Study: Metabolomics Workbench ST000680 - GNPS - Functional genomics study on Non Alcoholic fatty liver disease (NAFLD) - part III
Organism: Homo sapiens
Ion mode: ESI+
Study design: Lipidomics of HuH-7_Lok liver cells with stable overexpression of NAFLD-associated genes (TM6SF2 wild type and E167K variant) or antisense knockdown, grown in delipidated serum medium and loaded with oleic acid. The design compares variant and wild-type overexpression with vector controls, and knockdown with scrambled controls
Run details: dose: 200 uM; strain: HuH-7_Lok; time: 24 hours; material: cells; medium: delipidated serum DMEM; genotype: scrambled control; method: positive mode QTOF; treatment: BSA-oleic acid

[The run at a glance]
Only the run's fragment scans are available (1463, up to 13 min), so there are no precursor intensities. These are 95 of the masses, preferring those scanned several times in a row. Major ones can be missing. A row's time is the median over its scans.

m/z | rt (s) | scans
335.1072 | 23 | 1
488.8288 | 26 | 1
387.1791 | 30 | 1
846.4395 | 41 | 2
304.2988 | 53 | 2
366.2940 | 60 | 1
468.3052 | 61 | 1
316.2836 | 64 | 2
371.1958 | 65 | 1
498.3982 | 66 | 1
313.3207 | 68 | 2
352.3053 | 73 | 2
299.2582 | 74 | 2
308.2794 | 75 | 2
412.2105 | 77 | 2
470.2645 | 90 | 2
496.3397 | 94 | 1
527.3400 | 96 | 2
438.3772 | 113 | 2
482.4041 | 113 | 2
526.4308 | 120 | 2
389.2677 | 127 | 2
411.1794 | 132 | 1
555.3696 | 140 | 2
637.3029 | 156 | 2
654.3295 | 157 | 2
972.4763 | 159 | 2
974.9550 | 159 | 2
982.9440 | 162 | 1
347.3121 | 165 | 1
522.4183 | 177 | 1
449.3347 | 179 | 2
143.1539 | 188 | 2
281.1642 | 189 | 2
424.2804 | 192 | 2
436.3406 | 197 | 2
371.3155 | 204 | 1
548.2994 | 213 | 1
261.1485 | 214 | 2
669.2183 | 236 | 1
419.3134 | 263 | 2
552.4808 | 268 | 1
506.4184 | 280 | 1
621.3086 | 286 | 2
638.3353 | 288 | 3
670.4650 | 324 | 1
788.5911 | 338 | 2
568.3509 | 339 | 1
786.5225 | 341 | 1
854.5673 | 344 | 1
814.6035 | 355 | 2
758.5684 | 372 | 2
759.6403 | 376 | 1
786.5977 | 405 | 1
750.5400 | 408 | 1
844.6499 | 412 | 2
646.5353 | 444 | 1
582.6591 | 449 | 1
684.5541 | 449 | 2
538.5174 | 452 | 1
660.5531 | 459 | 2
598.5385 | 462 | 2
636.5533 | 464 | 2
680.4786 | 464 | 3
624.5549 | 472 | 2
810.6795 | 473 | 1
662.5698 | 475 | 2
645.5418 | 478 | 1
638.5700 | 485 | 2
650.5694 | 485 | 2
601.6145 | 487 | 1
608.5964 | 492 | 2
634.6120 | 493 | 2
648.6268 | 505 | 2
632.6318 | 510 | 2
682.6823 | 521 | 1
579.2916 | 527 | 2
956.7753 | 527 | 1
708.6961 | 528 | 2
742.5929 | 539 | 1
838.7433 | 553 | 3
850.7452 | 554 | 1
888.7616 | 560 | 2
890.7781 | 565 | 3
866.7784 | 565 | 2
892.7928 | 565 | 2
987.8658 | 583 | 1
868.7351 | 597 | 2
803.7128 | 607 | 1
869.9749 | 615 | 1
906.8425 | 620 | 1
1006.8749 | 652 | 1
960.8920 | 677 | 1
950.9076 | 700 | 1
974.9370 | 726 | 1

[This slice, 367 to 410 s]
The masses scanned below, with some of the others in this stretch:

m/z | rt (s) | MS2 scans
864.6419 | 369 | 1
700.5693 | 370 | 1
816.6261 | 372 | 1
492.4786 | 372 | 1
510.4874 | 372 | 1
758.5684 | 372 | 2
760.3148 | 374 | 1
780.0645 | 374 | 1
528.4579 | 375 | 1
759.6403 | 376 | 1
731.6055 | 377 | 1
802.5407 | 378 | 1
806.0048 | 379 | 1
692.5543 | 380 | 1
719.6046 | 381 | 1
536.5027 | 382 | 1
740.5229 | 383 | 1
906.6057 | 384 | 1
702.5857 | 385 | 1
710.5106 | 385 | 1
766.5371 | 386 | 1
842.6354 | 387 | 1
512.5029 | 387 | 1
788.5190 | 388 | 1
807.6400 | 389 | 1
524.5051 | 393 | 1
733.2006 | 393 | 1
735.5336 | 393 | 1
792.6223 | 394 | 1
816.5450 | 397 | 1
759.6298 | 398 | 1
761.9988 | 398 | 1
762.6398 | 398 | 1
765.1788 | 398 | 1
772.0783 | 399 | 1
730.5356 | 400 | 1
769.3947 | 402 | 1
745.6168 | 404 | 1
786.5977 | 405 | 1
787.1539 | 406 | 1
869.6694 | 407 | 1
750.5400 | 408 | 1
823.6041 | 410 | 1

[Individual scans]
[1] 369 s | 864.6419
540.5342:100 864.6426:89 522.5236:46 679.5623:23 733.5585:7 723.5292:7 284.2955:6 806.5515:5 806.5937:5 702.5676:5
C46H90NO13+; most likely C46H89NO13 as [M+H]+. No structure assigned. Estimated probability 0.94.
Assigned peaks: m/z 284.2955 C18H38NO+ | m/z 522.5236 C34H68NO2+ | m/z 540.5342 C34H70NO3+ | m/z 702.5676 C43H76NO6+ | m/z 733.5585 C44H77O8+ | m/z 864.6426 precursor

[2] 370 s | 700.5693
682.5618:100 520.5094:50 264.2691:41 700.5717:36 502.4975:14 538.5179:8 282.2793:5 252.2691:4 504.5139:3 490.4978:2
Lipid: HexCer 18:1;O2/16:0 (C40H77NO8, [M+H]+).
Assigned peaks: m/z 264.2691 C18H34N+ | m/z 282.2793 C18H36NO+ | m/z 502.4975 C34H64NO+ | m/z 520.5094 C34H66NO2+ | m/z 538.5179 C34H68NO3+ | m/z 682.5618 C40H76NO7+ | m/z 700.5717 precursor

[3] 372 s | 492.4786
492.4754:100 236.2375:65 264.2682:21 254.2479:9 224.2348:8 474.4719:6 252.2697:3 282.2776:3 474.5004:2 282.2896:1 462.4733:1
Ion formula C32H62NO2+; adduct and structure open. Estimated probability 1.00. Likely class: Sphingolipids.
Assigned peaks: m/z 236.2375 C16H30N+ | m/z 252.2697 C17H34N+ | m/z 254.2479 C16H32NO+ | m/z 264.2682 C18H34N+ | m/z 282.2776 C18H36NO+ | m/z 492.4754 precursor

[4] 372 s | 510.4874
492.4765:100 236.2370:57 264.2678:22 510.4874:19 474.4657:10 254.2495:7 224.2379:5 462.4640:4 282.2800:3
Tentatively the lipid Cer 32:1;O2 (C32H63NO3, [M+H]+). Estimated probability 0.65.
Assigned peaks: m/z 224.2379 C15H30N+ | m/z 236.2370 C16H30N+ | m/z 264.2678 C18H34N+ | m/z 474.4657 C32H60NO+ | m/z 492.4765 C32H62NO2+ | m/z 510.4874 precursor

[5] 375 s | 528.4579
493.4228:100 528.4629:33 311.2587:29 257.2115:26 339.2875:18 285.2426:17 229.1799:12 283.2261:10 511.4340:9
Lipid: DG 28:1 (C31H58O5, [M+NH4]+).
Assigned peaks: m/z 229.1799 C13H25O3+ | m/z 257.2115 C15H29O3+ | m/z 283.2261 C17H31O3+ | m/z 285.2426 C17H33O3+ | m/z 311.2587 C19H35O3+ | m/z 339.2875 C21H39O3+ | m/z 493.4228 C31H57O4+ | m/z 511.4340 C31H59O5+ | m/z 528.4629 precursor

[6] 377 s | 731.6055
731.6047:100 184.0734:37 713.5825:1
SM 36:1;O2, C41H83N2O6P, [M+H]+; sphingomyelin by its class-specific fragments.
Assigned peaks: m/z 184.0734 C5H15NO4P+ | m/z 731.6047 precursor

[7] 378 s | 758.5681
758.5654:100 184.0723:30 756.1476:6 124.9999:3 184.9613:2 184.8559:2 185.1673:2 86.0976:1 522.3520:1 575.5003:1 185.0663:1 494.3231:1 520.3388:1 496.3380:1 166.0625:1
Lipid: PC 34:2 (C42H80NO8P, [M+H]+).
Assigned peaks: m/z 124.9999 C2H6O4P+ | m/z 184.0723 C5H15NO4P+ | m/z 758.5654 precursor

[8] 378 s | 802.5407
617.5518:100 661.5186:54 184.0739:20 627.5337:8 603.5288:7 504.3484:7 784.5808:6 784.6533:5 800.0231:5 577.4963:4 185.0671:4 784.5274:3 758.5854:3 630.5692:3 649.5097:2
Level 4: C46H77NO8P+.
Assigned peaks: m/z 184.0739 C5H15NO4P+ | m/z 504.3484 C33H46NO3+ | m/z 617.5518 C40H73O4+ | m/z 627.5337 C41H71O4+ | m/z 661.5186 C44H69O4+

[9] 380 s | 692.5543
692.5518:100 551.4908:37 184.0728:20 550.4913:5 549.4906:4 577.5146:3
Lipid: PC O-30:0 (C38H78NO7P, [M+H]+).
Assigned peaks: m/z 184.0728 C5H15NO4P+ | m/z 549.4906 C35H65O4+ | m/z 692.5518 precursor

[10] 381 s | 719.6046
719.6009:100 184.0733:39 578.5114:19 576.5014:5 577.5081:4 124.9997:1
SM 35:0;O2, C40H83N2O6P, [M+H]+; sphingomyelin by its class-specific fragments. Sum composition; the individual chains are not resolved.
Assigned peaks: m/z 184.0733 C5H15NO4P+ | m/z 719.6009 precursor

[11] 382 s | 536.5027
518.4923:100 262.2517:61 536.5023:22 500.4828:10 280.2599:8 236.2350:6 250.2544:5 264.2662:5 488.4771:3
C34H66NO3+; most likely C34H65NO3 as [M+H]+. No structure assigned. Estimated probability 1.00.
Assigned peaks: m/z 262.2517 C18H32N+ | m/z 500.4828 C34H62NO+ | m/z 518.4923 C34H64NO2+ | m/z 536.5023 precursor

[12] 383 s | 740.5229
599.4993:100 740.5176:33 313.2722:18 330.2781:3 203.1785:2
PE 36:4, C41H74NO8P, [M+H]+; phosphatidylethanolamine by its class-specific fragments. Only the total of carbons and double bonds is known.
Assigned peaks: m/z 313.2722 C19H37O3+ | m/z 740.5176 precursor

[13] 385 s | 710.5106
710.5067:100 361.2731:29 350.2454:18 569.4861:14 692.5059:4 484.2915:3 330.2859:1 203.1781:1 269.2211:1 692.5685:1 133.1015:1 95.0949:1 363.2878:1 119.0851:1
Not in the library, but it fragments like PE O-36:5 offset by -14.0157 = -CH2. That gives C40H72NO7P ([M+H]+). The link is tentative.
Assigned peaks: m/z 119.0851 C9H11+ | m/z 133.1015 C10H13+ | m/z 350.2454 C17H37NO4P+ | m/z 361.2731 C23H37O3+ | m/z 710.5067 precursor

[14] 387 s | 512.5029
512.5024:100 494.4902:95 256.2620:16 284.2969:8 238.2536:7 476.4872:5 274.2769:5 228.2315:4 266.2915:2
Lipid Cer 32:0;O2 (C32H65NO3, [M+H]+); chains and positions are not fixed. Estimated probability 0.97.
Assigned peaks: m/z 228.2315 C14H30NO+ | m/z 238.2536 C16H32N+ | m/z 256.2620 C16H34NO+ | m/z 494.4902 C32H64NO2+ | m/z 512.5024 precursor

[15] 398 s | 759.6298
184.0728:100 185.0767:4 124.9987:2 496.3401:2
Lipid SM 38:1;O2 (C43H87N2O6P, [M+H]+); chains and positions are not fixed. Estimated probability 1.00.
Assigned peaks: m/z 184.0728 C5H15NO4P+

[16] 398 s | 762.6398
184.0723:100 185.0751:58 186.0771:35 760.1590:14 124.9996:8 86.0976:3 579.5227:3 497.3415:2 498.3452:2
Level 3: PC O-35:0 | C43H88NO7P | [M+H]+.
Assigned peaks: m/z 124.9996 C2H6O4P+ | m/z 184.0723 C5H15NO4P+ | m/z 186.0771 C8H12NO4+

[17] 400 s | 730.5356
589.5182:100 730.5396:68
Ion formula C40H77NO8P+; adduct and structure open. Estimated probability 0.91.
Assigned peaks: m/z 589.5182 C38H69O4+ | m/z 730.5396 precursor

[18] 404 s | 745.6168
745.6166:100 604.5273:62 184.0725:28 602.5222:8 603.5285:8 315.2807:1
C42H86N2O6P+; most likely C42H85N2O6P as [M+H]+. No structure assigned. Estimated probability 0.95.
Assigned peaks: m/z 184.0725 C5H15NO4P+ | m/z 745.6166 precursor

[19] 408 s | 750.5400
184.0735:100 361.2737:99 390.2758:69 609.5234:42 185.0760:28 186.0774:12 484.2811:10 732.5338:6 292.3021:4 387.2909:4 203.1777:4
Ion formula C43H77NO7P+; adduct and structure open. Estimated probability 0.99.
Assigned peaks: m/z 184.0735 C5H15NO4P+ | m/z 361.2737 C23H37O3+ | m/z 387.2909 C25H39O3+ | m/z 390.2758 C20H41NO4P+ | m/z 484.2811 C25H43NO6P+ | m/z 609.5234 C41H69O3+ | m/z 732.5338 C43H75NO6P+

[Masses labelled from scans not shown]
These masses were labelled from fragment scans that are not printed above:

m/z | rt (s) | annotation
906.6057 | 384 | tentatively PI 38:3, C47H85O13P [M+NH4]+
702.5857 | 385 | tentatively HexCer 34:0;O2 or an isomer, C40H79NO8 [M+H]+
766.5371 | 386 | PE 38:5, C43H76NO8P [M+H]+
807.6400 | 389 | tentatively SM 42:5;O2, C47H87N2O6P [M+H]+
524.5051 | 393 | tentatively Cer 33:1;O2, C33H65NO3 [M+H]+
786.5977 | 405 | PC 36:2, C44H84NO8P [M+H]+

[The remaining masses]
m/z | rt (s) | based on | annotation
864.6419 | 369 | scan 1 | probably C46H89NO13 [M+H]+
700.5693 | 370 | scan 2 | HexCer 18:1;O2/16:0, C40H77NO8 [M+H]+
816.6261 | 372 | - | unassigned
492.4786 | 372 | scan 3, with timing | probably [M+H-H2O]+ of the molecule that gives 510.4874 (tentatively Cer 32:1;O2)
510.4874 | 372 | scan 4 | tentatively Cer 32:1;O2, C32H63NO3 [M+H]+
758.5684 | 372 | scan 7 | PC 34:2, C42H80NO8P [M+H]+
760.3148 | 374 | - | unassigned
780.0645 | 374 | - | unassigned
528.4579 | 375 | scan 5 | DG 28:1, C31H58O5 [M+NH4]+
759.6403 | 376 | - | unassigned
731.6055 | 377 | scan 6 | SM 36:1;O2, C41H83N2O6P [M+H]+
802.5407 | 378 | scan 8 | C46H77NO8P+
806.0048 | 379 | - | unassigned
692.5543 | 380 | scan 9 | PC O-30:0, C38H78NO7P [M+H]+
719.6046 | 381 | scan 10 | SM 35:0;O2, C40H83N2O6P [M+H]+
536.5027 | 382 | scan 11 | probably C34H65NO3 [M+H]+
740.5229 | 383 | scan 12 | PE 36:4, C41H74NO8P [M+H]+
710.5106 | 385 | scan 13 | probably C40H72NO7P [M+H]+
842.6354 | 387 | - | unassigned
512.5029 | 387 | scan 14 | Cer 32:0;O2, C32H65NO3 [M+H]+
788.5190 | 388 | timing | probably [M+Na]+ of the molecule that gives 766.5371 (PE 38:5)
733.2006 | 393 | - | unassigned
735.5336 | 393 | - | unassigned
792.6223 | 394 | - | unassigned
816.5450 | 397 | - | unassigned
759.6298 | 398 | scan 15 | SM 38:1;O2, C43H87N2O6P [M+H]+
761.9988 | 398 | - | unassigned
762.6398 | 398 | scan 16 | PC O-35:0, C43H88NO7P [M+H]+
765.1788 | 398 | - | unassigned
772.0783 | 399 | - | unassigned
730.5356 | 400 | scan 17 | C40H77NO8P+
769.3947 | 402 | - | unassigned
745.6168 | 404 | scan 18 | probably C42H85N2O6P [M+H]+
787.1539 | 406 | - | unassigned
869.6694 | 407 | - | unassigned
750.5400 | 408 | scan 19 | C43H77NO7P+
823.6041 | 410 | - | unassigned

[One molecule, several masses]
- At 372 s, 2 masses probably come from one molecule, tentatively Cer 32:1;O2 (C32H63NO3): 510.4874 [M+H]+ and 492.4786 [M+H-H2O]+.
- At 386 s, 2 masses probably come from one molecule, PE 38:5 (C43H76NO8P): 766.5371 [M+H]+ and 788.5190 [M+Na]+.